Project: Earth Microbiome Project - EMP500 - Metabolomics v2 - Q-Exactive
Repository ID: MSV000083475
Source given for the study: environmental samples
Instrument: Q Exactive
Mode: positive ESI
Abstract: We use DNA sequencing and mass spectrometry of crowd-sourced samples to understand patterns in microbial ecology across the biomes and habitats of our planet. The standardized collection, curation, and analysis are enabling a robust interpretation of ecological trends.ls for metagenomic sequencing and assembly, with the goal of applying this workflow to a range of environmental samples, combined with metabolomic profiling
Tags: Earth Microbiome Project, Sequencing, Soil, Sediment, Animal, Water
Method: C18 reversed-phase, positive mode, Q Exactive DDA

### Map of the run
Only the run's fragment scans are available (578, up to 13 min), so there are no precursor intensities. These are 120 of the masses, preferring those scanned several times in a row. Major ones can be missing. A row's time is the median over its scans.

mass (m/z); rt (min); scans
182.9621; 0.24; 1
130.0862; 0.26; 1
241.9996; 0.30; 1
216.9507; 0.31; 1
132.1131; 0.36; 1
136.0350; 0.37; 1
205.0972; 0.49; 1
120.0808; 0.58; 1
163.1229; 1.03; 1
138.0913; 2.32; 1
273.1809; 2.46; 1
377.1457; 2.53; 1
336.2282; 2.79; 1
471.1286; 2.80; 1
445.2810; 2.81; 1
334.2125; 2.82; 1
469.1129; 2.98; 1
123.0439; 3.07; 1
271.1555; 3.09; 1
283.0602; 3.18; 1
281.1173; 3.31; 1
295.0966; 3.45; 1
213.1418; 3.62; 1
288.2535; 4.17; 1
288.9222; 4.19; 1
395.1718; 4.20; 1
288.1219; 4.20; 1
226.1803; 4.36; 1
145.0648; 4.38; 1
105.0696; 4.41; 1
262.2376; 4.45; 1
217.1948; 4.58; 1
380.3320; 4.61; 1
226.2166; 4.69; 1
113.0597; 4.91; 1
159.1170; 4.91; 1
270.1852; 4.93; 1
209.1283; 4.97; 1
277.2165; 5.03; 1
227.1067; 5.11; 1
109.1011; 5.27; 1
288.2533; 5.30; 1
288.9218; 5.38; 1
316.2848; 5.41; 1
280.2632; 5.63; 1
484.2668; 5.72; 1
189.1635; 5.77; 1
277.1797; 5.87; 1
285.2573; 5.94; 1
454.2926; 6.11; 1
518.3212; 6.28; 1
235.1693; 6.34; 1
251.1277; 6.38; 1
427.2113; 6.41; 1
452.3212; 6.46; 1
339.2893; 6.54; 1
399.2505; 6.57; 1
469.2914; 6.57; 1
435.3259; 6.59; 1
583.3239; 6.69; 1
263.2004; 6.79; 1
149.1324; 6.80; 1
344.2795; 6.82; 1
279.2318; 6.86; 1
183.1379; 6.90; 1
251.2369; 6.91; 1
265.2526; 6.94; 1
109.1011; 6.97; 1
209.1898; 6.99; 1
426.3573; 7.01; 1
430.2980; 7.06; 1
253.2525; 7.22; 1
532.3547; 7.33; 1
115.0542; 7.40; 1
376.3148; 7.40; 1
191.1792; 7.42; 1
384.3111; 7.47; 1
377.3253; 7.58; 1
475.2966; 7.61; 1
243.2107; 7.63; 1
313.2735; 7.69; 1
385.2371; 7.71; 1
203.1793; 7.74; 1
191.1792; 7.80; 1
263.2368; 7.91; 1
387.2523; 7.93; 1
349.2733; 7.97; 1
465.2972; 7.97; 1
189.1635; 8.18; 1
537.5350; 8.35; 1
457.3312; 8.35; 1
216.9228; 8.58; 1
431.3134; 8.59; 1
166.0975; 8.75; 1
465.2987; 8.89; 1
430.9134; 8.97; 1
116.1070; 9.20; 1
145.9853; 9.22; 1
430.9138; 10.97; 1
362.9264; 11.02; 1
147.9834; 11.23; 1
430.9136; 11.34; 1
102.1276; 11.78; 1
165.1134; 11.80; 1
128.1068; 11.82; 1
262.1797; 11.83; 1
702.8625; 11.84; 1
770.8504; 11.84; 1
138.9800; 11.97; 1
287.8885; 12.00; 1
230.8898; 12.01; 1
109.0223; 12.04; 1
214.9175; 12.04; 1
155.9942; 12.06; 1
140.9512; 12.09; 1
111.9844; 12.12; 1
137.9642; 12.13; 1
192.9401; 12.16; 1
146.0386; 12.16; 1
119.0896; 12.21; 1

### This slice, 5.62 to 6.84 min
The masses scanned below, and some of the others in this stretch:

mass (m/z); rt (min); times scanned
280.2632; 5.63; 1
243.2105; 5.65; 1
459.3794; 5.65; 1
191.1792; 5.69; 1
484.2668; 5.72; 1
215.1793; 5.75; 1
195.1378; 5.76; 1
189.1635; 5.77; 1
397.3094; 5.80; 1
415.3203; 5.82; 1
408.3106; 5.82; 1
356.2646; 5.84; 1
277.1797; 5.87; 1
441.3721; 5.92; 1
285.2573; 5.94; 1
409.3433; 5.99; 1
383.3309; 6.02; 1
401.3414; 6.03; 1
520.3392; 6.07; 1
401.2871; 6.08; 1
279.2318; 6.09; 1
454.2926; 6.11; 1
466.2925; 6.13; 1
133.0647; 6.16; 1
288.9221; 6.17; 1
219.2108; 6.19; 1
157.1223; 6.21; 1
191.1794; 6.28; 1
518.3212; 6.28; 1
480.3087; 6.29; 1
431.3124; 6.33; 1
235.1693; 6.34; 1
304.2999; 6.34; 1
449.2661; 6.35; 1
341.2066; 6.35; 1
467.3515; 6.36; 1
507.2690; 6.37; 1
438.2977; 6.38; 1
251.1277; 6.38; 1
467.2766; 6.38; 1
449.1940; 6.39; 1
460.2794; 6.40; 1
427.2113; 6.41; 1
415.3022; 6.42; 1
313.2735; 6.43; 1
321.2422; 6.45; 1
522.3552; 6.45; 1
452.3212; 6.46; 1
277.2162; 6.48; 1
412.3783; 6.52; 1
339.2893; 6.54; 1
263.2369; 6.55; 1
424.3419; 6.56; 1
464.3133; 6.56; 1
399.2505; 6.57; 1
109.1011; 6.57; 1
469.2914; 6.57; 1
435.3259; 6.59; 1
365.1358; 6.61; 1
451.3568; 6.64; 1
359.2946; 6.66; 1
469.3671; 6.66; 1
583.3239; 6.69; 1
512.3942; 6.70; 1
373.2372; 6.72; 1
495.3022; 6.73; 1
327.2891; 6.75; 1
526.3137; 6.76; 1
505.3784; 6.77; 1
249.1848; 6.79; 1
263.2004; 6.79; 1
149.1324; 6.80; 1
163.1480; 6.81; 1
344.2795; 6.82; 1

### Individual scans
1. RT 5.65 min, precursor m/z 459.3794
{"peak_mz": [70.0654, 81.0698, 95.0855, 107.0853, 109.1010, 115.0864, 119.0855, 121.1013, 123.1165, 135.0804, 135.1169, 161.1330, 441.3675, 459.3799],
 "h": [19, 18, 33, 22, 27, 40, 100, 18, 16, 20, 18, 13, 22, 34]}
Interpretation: Formula C25H50N2O5 ([M+H]+), rings plus double bonds: 2. No structure assigned.
Peak assignments:
70.0654 = C4H8N+
81.0698 = C6H9+
95.0855 = C7H11+
107.0853 = C8H11+
109.1010 = C8H13+
115.0864 = C5H11N2O+
119.0855 = C9H11+
121.1013 = C9H13+
123.1165 = C9H15+
135.0804 = C9H11O+
135.1169 = C10H15+
161.1330 = C12H17+
441.3675 = C25H49N2O4+ (H2O lost)
459.3799 = precursor

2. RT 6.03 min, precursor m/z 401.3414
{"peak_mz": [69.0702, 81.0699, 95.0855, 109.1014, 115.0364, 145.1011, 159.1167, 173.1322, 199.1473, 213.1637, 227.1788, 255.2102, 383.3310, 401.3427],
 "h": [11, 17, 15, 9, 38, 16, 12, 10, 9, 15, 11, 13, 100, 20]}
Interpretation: Tentatively 5beta-cholestane-3alpha,7alpha,12alpha,26-tetrol, CC(CO)CCCC(C)C1CCC2C3C(O)CC4CC(O)CCC4(C)C3CC(O)C12C or a related isomer (C27H48O4, [M+H-2H2O]+). Estimated probability 0.57. Likely class: Steroids and steroid derivatives.
Candidates for C27H48O4 [M+H-2H2O]+, with the chance of each:
45% 5beta-cholestane-3alpha,7alpha,12alpha,26-tetrol, CC(CO)CCCC(C)C1CCC2C3C(O)CC4CC(O)CCC4(C)C3CC(O)C12C
55% something else
Peak assignments:
69.0702 = C5H9+
81.0699 = C6H9+
95.0855 = C7H11+
109.1014 = C8H13+
145.1011 = C11H13+
159.1167 = C12H15+
173.1322 = C13H17+
199.1473 = C15H19+
213.1637 = C16H21+
227.1788 = C17H23+
255.2102 = C19H27+
383.3310 = C27H43O+ (H2O lost)
401.3427 = precursor

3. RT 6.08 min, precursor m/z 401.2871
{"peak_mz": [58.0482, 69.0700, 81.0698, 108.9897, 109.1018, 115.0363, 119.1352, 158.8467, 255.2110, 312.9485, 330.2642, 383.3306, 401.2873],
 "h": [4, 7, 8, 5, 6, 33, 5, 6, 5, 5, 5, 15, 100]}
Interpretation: Likely formula C20H42O6 ([M+Na]+, ion C20H42NaO6+). A better scan would help confirm this. Estimated probability 0.80.
Peak assignments:
69.0700 = C5H9+
81.0698 = C6H9+
109.1018 = C8H13+
115.0363 = C3H8NaO3+
401.2873 = precursor

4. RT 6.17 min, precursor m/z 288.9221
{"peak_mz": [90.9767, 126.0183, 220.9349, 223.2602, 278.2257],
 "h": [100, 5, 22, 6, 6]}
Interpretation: Likely inorganic or metal-containing ion. Estimated probability 0.65.

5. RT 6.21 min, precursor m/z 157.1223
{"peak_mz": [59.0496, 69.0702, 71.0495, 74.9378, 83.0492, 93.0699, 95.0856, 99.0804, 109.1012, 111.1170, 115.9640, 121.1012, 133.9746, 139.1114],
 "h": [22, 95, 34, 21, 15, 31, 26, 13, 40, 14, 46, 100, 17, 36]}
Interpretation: Likely formula C9H16O2 ([M+H]+, ion C9H17O2+). Estimated probability 0.89.
Candidates for C9H16O2 [M+H]+, with the chance of each:
10% Delta-nonalactone, CCCCC1CCCC(=O)O1
8% Allyl hexanoate, C=CCOC(=O)CCCCC
6% Hept-trans-2-en-1-yl acetate, CCCCC=CCOC(C)=O
6% 8-ethyloxocan-2-one, CCC1CCCCCC(=O)O1
5% -Nonanolactone, CCCCCC1CCC(=O)O1
65% something else
Peak assignments:
59.0496 = C3H7O+ (C6H10O lost)
69.0702 = C5H9+ (C4H8O2 lost)
71.0495 = C4H7O+ (C5H10O lost)
83.0492 = C5H7O+ (C4H10O lost)
93.0699 = C7H9+
95.0856 = C7H11+ (C2H6O2 lost)
99.0804 = C6H11O+ (C3H6O lost)
109.1012 = C8H13+ (CH4O2 lost)
111.1170 = C8H15+ (CH2O2 lost)
121.1012 = C9H13+ (2 H2O lost)
139.1114 = C9H15O+ (H2O lost)

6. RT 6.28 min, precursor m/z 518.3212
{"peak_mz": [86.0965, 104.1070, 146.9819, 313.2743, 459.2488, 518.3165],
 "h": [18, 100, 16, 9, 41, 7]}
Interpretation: C24H50NO7P, seen as [M+Na]+: LPC 16:0. Belongs to lysophosphatidylcholine.
Peak assignments:
86.0965 = C5H12N+
104.1070 = C5H14NO+
146.9819 = C2H5NaO4P+
313.2743 = C19H37O3+
459.2488 = C21H41NaO7P+ (C3H9N lost)
518.3165 = precursor

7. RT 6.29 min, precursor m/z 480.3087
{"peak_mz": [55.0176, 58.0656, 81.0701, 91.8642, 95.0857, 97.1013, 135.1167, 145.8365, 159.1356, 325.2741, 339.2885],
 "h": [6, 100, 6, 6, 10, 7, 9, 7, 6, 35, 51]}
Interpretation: lysophosphatidylethanolamine; LPE 18:1; C23H46NO7P; [M+H]+. The chain is known only by its carbons and double bonds.
Peak assignments:
55.0176 = C3H3O+
58.0656 = C3H8N+
81.0701 = C6H9+
95.0857 = C7H11+
97.1013 = C7H13+
135.1167 = C10H15+
325.2741 = C20H37O3+
339.2885 = C21H39O3+

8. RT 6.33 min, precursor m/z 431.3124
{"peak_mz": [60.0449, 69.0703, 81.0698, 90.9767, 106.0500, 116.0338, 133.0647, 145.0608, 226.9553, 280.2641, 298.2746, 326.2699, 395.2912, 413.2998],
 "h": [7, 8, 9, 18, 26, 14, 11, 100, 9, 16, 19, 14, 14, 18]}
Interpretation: Likely formula C22H42N2O6 ([M+H]+, ion C22H43N2O6+). Estimated probability 0.98. Likely class: Carboxylic acids and derivatives.
Peak assignments:
60.0449 = C2H6NO+
69.0703 = C5H9+
81.0698 = C6H9+
106.0500 = C3H8NO3+
116.0338 = C4H6NO3+
133.0647 = C9H9O+
145.0608 = C5H9N2O3+
280.2641 = C18H34NO+
298.2746 = C18H36NO2+
326.2699 = C19H36NO3+
395.2912 = C22H39N2O4+ (2 H2O lost)
413.2998 = C22H41N2O5+ (H2O lost)

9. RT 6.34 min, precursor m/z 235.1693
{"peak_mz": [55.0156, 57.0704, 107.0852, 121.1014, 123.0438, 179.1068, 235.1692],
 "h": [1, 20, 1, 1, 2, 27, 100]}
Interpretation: Ion formula C15H23O2+; adduct and structure open. Estimated probability 1.00.
Peak assignments:
57.0704 = C4H9+
107.0852 = C8H11+
121.1014 = C9H13+
123.0438 = C7H7O2+
179.1068 = C11H15O2+ (C4H8 lost)
235.1692 = precursor

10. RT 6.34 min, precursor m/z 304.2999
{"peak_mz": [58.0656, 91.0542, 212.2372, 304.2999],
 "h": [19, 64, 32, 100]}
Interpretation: Ion formula C21H38N+; adduct and structure open. Estimated probability 1.00. Likely class: Benzene and substituted derivatives.
Peak assignments:
58.0656 = C3H8N+
91.0542 = C7H7+
212.2372 = C14H30N+ (C7H8 lost)
304.2999 = precursor

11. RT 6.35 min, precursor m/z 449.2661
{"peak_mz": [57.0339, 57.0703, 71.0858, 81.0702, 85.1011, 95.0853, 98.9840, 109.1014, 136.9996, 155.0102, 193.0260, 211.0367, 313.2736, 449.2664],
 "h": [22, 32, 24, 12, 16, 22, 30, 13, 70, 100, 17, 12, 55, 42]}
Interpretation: Ranked ion formulas (unconfirmed): C22H42O7P+, score 0.45. By mass alone: 109.1014 C8H13+, 95.0853 C7H11+, 85.1011 C6H13+, 81.0702 C6H9+, 71.0858 C5H11+, 57.0703 C4H9+, 57.0339 C3H5O+.

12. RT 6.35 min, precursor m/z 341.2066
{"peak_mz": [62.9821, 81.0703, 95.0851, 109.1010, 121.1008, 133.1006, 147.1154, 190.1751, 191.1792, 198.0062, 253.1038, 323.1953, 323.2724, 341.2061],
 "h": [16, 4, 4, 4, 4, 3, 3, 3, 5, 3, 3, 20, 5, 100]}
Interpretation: Tentative composition C17H29N2O5+. A better scan would help confirm this. Estimated probability 0.81.
Peak assignments:
81.0703 = C6H9+
95.0851 = C7H11+
109.1010 = C8H13+
121.1008 = C9H13+
133.1006 = C10H13+
191.1792 = C14H23+
323.1953 = C17H27N2O4+ (H2O lost)
341.2061 = precursor

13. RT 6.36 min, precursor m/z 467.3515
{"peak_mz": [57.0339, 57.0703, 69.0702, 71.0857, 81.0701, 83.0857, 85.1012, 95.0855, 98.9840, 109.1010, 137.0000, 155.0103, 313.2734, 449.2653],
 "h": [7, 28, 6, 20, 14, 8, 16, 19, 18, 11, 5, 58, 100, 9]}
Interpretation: By mass alone: 109.1010 C8H13+, 95.0855 C7H11+, 85.1012 C6H13+, 83.0857 C6H11+, 81.0701 C6H9+, 71.0857 C5H11+, 69.0702 C5H9+, 57.0703 C4H9+, 57.0339 C3H5O+.

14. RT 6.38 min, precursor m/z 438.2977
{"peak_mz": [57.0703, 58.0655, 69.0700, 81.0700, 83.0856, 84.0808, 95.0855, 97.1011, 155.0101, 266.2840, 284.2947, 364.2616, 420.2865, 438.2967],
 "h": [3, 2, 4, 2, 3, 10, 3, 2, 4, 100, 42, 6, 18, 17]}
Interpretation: [M+H]+ of LPE O-16:1, C21H44NO6P; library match, given at the level the spectrum supports. The chain is known only by its carbons and double bonds.
Peak assignments:
81.0700 = C6H9+
83.0856 = C6H11+
84.0808 = C5H10N+
95.0855 = C7H11+
97.1011 = C7H13+
155.0101 = C3H8O5P+
266.2840 = C18H36N+
284.2947 = C18H38NO+
364.2616 = C18H39NO4P+ (C3H6O2 lost)
420.2865 = C21H43NO5P+ (H2O lost)
438.2967 = precursor

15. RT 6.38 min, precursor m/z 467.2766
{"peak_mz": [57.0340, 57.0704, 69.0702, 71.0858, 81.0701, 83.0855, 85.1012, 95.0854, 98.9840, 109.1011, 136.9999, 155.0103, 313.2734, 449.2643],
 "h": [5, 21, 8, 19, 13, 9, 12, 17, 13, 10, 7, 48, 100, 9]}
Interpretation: Tentative composition C22H44O8P+. Estimated probability 0.68.
Peak assignments:
57.0340 = C3H5O+
57.0704 = C4H9+
69.0702 = C5H9+
71.0858 = C5H11+
81.0701 = C6H9+
83.0855 = C6H11+
85.1012 = C6H13+
95.0854 = C7H11+
98.9840 = H4O4P+
109.1011 = C8H13+
136.9999 = C3H6O4P+
155.0103 = C3H8O5P+
313.2734 = C19H37O3+

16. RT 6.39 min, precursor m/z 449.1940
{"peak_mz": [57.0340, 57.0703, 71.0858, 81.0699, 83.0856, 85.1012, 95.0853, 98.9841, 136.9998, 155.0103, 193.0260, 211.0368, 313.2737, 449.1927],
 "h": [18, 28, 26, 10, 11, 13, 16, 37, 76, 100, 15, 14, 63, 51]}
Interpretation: [M+Na]+ of C25H30O6; best candidate, uncertain: CCCCCc1cc2cc(O)cc(Oc3c(O)cc(O)cc3CCCCC)c2c(=O)o1. This ion alone may not settle the call. Estimated probability 0.63.
Peak assignments:
57.0340 = C3H5O+
57.0703 = C4H9+
71.0858 = C5H11+
81.0699 = C6H9+
83.0856 = C6H11+
85.1012 = C6H13+
95.0853 = C7H11+
193.0260 = C11H6NaO2+
211.0368 = C11H8NaO3+
449.1927 = precursor

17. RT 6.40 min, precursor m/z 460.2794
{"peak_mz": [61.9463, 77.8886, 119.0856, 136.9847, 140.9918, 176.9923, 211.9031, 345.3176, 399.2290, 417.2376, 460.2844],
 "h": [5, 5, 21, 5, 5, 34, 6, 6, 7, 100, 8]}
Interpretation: Comes out with scan 14, and together they fit one molecule, C21H44NO6P, as [M+H]+ there and [M+Na]+ here. A weak lead: LPE O-16:1, C21H44NO6P, [M+Na]+. Estimated probability 0.52.
Peak assignments:
119.0856 = C9H11+
176.9923 = C3H7NaO5P+
417.2376 = C19H39NaO6P+ (C2H5N lost)
460.2844 = precursor

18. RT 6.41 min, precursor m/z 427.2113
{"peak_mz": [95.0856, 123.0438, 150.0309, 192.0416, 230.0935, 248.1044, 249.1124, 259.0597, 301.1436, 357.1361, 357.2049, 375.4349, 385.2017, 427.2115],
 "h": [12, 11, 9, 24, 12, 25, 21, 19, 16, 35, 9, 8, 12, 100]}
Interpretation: Appears at about the same time as scan 16, and the two masses fit one molecule, C25H30O6, as [M+Na]+ there and [M+H]+ here. That would make the ion C25H31O6+.
Peak assignments:
95.0856 = C7H11+
123.0438 = C7H7O2+
150.0309 = C8H6O3+•
192.0416 = C10H8O4+•
230.0935 = C14H14O3+•
248.1044 = C14H16O4+•
249.1124 = C14H17O4+
259.0597 = C14H11O5+
301.1436 = C18H21O4+
357.2049 = C22H29O4+ (C3H2O2 lost)
385.2017 = C23H29O5+ (C2H2O lost)
427.2115 = precursor

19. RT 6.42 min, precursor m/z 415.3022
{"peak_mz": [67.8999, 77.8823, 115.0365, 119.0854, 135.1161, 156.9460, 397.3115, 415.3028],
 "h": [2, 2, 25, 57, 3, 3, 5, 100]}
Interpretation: By mass alone: 119.0854 C9H11+.

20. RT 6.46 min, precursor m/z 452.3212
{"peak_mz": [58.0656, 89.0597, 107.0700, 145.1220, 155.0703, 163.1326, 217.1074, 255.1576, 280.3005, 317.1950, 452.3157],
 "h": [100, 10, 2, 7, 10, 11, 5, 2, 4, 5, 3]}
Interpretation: Ion formula C22H46NO8+; adduct and structure open. Estimated probability 0.94.
Peak assignments:
89.0597 = C4H9O2+
145.1220 = C8H17O2+
155.0703 = C8H11O3+
163.1326 = C8H19O3+
217.1074 = C10H17O5+
280.3005 = C19H38N+

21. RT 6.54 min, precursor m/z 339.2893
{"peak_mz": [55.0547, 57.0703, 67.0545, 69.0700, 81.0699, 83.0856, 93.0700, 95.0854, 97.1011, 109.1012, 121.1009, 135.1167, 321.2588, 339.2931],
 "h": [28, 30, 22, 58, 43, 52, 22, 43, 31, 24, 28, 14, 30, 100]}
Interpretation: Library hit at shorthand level: MG 18:1 | C21H40O4 | [M+H-H2O]+. Compound class: monoacylglycerol.
Peak assignments:
55.0547 = C4H7+
57.0703 = C4H9+
67.0545 = C5H7+
69.0700 = C5H9+
81.0699 = C6H9+
83.0856 = C6H11+
93.0700 = C7H9+
95.0854 = C7H11+
97.1011 = C7H13+
109.1012 = C8H13+
121.1009 = C9H13+
135.1167 = C10H15+
339.2931 = precursor

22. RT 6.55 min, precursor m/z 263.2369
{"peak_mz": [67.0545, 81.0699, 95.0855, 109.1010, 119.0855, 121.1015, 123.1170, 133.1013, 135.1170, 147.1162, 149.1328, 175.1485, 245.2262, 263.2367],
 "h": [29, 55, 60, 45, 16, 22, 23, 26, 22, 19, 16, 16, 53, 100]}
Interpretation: Ion formula C18H31O+; adduct and structure open. Estimated probability 1.00.
Peak assignments:
67.0545 = C5H7+
81.0699 = C6H9+
95.0855 = C7H11+
109.1010 = C8H13+
119.0855 = C9H11+
121.1015 = C9H13+
123.1170 = C9H15+
133.1013 = C10H13+
135.1170 = C10H15+
147.1162 = C11H15+
149.1328 = C11H17+
175.1485 = C13H19+ (C5H12O lost)
245.2262 = C18H29+ (H2O lost)
263.2367 = precursor

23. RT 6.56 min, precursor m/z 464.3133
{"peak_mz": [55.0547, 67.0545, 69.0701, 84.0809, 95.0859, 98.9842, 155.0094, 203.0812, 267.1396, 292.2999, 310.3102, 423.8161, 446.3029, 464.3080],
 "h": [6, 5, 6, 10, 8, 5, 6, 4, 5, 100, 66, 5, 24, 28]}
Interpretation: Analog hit: LPE O-16:1 | [M+H]+ | delta +26.0157 | +C2H2. That gives C23H46NO6P ([M+H]+). Most simply C2H2 more (two carbons and a double bond), position undetermined. The link is tentative.
Peak assignments:
84.0809 = C5H10N+
95.0859 = C7H11+
98.9842 = H4O4P+
155.0094 = C3H8O5P+
292.2999 = C20H38N+
310.3102 = C20H40NO+
446.3029 = C23H45NO5P+ (H2O lost)
464.3080 = precursor

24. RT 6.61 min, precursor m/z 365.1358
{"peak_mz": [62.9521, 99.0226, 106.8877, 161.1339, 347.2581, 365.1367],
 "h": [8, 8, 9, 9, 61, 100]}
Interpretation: Tentative composition C20H22NaO5+. A better scan would help confirm this.

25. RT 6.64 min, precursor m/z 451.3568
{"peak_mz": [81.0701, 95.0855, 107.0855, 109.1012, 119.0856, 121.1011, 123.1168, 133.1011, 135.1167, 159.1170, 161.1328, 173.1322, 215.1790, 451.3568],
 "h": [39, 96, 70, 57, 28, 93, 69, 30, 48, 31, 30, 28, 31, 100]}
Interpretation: Ion formula C31H47O2+; adduct and structure open. Estimated probability 1.00. Likely class: Prenol lipids.
Peak assignments:
81.0701 = C6H9+
95.0855 = C7H11+
107.0855 = C8H11+
109.1012 = C8H13+
119.0856 = C9H11+
121.1011 = C9H13+
123.1168 = C9H15+
133.1011 = C10H13+
135.1167 = C10H15+
159.1170 = C12H15+
161.1328 = C12H17+
173.1322 = C13H17+
215.1790 = C16H23+
451.3568 = precursor

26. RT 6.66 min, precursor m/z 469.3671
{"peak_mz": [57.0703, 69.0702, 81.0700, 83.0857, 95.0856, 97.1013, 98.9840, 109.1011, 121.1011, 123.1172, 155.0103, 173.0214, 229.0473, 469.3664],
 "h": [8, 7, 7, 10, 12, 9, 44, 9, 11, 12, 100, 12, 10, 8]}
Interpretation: Tentative composition C31H49O3+. A better scan would help confirm this. Much of the strong signal is not assigned to this ion.

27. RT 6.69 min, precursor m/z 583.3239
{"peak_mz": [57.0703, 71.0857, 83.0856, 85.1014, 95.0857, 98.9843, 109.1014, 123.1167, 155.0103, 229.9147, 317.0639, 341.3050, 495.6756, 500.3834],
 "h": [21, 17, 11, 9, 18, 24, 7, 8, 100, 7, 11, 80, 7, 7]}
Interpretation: Likely the lipid LPI 18:0 (C27H53O12P, [M+H-H2O]+). Estimated probability 0.81.
Peak assignments:
57.0703 = C4H9+
71.0857 = C5H11+
83.0856 = C6H11+
85.1014 = C6H13+
95.0857 = C7H11+
98.9843 = H4O4P+
109.1014 = C8H13+
123.1167 = C9H15+
155.0103 = C3H8O5P+
317.0639 = C9H18O10P+
341.3050 = C21H41O3+

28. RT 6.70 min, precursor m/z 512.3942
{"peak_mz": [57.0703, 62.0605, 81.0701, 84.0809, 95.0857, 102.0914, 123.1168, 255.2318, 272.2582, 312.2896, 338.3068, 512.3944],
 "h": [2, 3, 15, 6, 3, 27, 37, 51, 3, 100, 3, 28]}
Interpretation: Tentative composition C29H54NO6+. Estimated probability 0.77.
Peak assignments:
81.0701 = C6H9+
84.0809 = C5H10N+
102.0914 = C5H12NO+
123.1168 = C9H15+
255.2318 = C16H31O2+
312.2896 = C19H38NO2+
512.3944 = precursor

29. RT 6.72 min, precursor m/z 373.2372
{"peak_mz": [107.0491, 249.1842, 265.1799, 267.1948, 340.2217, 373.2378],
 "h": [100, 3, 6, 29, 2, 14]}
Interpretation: Ion formula C23H33O4+; adduct and structure open. Estimated probability 0.97.
Peak assignments:
107.0491 = C7H7O+
265.1799 = C16H25O3+
267.1948 = C16H27O3+
373.2378 = precursor

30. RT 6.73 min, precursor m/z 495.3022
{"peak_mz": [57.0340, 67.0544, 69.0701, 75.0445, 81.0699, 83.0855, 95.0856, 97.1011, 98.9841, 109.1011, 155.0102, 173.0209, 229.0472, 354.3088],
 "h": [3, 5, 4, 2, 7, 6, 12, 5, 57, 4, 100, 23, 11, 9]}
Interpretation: By mass alone: 97.1011 C7H13+, 95.0856 C7H11+, 83.0855 C6H11+, 81.0699 C6H9+, 67.0544 C5H7+.

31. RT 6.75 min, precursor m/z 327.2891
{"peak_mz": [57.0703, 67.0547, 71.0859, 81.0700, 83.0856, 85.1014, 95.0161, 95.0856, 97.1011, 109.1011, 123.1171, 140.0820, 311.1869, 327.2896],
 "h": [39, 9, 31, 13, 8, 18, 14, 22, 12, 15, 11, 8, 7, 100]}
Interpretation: Lipid MG 17:0 (C20H40O4, [M+H-H2O]+); chains and positions are not fixed. Estimated probability 0.91.
Peak assignments:
57.0703 = C4H9+
67.0547 = C5H7+
71.0859 = C5H11+
81.0700 = C6H9+
83.0856 = C6H11+
85.1014 = C6H13+
95.0856 = C7H11+
97.1011 = C7H13+
109.1011 = C8H13+
123.1171 = C9H15+
327.2896 = precursor

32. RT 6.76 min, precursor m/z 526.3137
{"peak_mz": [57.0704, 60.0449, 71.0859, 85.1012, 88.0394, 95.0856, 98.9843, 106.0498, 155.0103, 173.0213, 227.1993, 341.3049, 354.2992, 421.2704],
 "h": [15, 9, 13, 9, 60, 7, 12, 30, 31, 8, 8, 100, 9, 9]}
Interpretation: A weak lead: LPS 18:0, C24H48NO9P, [M+H]+. Estimated probability 0.69.
Peak assignments:
57.0704 = C4H9+
60.0449 = C2H6NO+
71.0859 = C5H11+
85.1012 = C6H13+
88.0394 = C3H6NO2+
95.0856 = C7H11+
98.9843 = H4O4P+
106.0498 = C3H8NO3+
155.0103 = C3H8O5P+
173.0213 = C3H10O6P+
341.3049 = C21H41O3+
354.2992 = C21H40NO3+
421.2704 = C21H42O6P+

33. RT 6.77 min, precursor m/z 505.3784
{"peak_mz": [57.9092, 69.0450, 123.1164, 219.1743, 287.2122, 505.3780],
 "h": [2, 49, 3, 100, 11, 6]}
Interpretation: Ion formula C33H49N2O2+; adduct and structure open. Estimated probability 0.98.
Peak assignments:
69.0450 = C3H5N2+
219.1743 = C15H23O+
287.2122 = C18H27N2O+
505.3780 = precursor

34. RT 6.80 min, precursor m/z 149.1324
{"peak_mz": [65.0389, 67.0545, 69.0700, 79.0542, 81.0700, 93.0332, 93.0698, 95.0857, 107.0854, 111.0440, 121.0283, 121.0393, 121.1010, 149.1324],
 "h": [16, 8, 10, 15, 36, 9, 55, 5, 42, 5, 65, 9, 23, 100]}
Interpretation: Ion formula C11H17+; adduct and structure open. Estimated probability 1.00.
Peak assignments:
65.0389 = C5H5+ (C6H12 lost)
67.0545 = C5H7+ (C6H10 lost)
69.0700 = C5H9+ (C6H8 lost)
79.0542 = C6H7+ (C5H10 lost)
81.0700 = C6H9+ (C5H8 lost)
93.0698 = C7H9+ (C4H8 lost)
95.0857 = C7H11+ (C4H6 lost)
107.0854 = C8H11+ (C3H6 lost)
121.1010 = C9H13+ (C2H4 lost)
149.1324 = precursor

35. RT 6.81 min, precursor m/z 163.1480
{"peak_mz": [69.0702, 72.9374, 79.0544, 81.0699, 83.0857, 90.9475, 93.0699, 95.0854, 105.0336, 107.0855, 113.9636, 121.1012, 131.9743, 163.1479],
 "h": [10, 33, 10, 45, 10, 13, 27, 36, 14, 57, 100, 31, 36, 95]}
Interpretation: Ion formula C12H19+; adduct and structure open. Estimated probability 0.99.
Peak assignments:
69.0702 = C5H9+ (C7H10 lost)
79.0544 = C6H7+ (C6H12 lost)
81.0699 = C6H9+ (C6H10 lost)
83.0857 = C6H11+ (C6H8 lost)
93.0699 = C7H9+ (C5H10 lost)
95.0854 = C7H11+ (C5H8 lost)
107.0855 = C8H11+ (C4H8 lost)
121.1012 = C9H13+ (C3H6 lost)
163.1479 = precursor

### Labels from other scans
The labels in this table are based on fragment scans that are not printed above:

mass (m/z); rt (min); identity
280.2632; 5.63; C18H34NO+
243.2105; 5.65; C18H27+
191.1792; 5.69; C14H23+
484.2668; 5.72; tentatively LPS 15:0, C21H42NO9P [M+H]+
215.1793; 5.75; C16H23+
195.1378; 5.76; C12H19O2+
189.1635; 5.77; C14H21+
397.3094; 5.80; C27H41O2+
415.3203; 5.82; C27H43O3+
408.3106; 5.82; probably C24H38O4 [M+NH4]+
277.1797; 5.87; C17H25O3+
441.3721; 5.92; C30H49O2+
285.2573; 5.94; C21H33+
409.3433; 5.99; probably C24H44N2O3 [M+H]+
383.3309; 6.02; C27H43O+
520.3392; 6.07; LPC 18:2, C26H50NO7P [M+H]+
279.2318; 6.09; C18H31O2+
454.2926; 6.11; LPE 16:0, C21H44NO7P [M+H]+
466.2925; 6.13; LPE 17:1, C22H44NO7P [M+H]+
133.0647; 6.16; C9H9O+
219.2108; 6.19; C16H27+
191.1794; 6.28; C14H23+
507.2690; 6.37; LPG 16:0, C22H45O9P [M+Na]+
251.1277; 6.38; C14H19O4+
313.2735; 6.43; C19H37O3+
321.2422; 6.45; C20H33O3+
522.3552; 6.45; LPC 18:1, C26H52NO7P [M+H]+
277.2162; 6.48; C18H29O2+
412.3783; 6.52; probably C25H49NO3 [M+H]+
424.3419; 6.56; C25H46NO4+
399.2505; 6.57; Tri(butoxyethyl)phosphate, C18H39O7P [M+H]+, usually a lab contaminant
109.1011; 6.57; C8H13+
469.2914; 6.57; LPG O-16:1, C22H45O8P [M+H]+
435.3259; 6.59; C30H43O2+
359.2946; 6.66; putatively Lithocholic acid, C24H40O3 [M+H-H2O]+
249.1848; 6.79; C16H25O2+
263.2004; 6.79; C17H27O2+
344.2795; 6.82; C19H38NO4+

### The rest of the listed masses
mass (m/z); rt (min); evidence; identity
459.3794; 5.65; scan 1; probably C25H50N2O5 [M+H]+
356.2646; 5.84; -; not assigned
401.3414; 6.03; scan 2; tentatively 5beta-cholestane-3alpha,7alpha,12alpha,26-tetrol or an isomer, C27H48O4 [M+H-2H2O]+
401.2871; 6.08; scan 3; probably C20H42O6 [M+Na]+
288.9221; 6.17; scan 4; probably an inorganic or metal-containing ion
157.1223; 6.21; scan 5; probably C9H16O2 [M+H]+
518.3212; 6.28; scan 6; putatively LPC 16:0, C24H50NO7P [M+Na]+
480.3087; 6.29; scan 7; LPE 18:1, C23H46NO7P [M+H]+
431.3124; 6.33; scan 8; probably C22H42N2O6 [M+H]+
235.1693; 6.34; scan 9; C15H23O2+
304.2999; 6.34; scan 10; C21H38N+
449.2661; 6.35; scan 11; not assigned
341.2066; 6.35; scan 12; tentatively C17H29N2O5+
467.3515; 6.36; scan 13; not assigned
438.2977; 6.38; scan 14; putatively LPE O-16:1, C21H44NO6P [M+H]+
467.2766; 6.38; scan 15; tentatively C22H44O8P+
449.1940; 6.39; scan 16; tentatively CCCCCc1cc2cc(O)cc(Oc3c(O)cc(O)cc3CCCCC)c2c(=O)o1, C25H30O6 [M+Na]+
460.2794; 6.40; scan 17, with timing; probably [M+Na]+ of the molecule that gives 438.2977 (putatively LPE O-16:1)
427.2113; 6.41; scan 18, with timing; probably [M+H]+ of the molecule that gives 449.1940 (C25H30O6)
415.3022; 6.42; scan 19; not assigned
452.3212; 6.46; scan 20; C22H46NO8+
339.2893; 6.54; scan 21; putatively MG 18:1, C21H40O4 [M+H-H2O]+
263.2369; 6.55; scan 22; C18H31O+
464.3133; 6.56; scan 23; probably C23H46NO6P [M+H]+
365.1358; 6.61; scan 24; tentatively C20H22NaO5+
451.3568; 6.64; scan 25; C31H47O2+
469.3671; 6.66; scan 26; tentatively C31H49O3+ (the spectrum may be mixed)
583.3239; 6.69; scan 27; likely LPI 18:0, C27H53O12P [M+H-H2O]+
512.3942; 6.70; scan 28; tentatively C29H54NO6+
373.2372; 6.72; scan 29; C23H33O4+
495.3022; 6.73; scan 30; not assigned
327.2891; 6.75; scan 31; MG 17:0, C20H40O4 [M+H-H2O]+
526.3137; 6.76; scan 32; tentatively LPS 18:0, C24H48NO9P [M+H]+
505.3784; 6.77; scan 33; C33H49N2O2+
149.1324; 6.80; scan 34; C11H17+
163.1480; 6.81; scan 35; C12H19+

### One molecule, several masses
- At 6.38 min, 2 masses probably come from one molecule, putatively LPE O-16:1 (C21H44NO6P): 438.2977 [M+H]+ and 460.2794 [M+Na]+.
- At 6.39 min, 2 masses probably come from one molecule, tentatively CCCCCc1cc2cc(O)cc(Oc3c(O)cc(O)cc3CCCCC)c2c(=O)o1 (C25H30O6): 449.1940 [M+Na]+ and 427.2113 [M+H]+.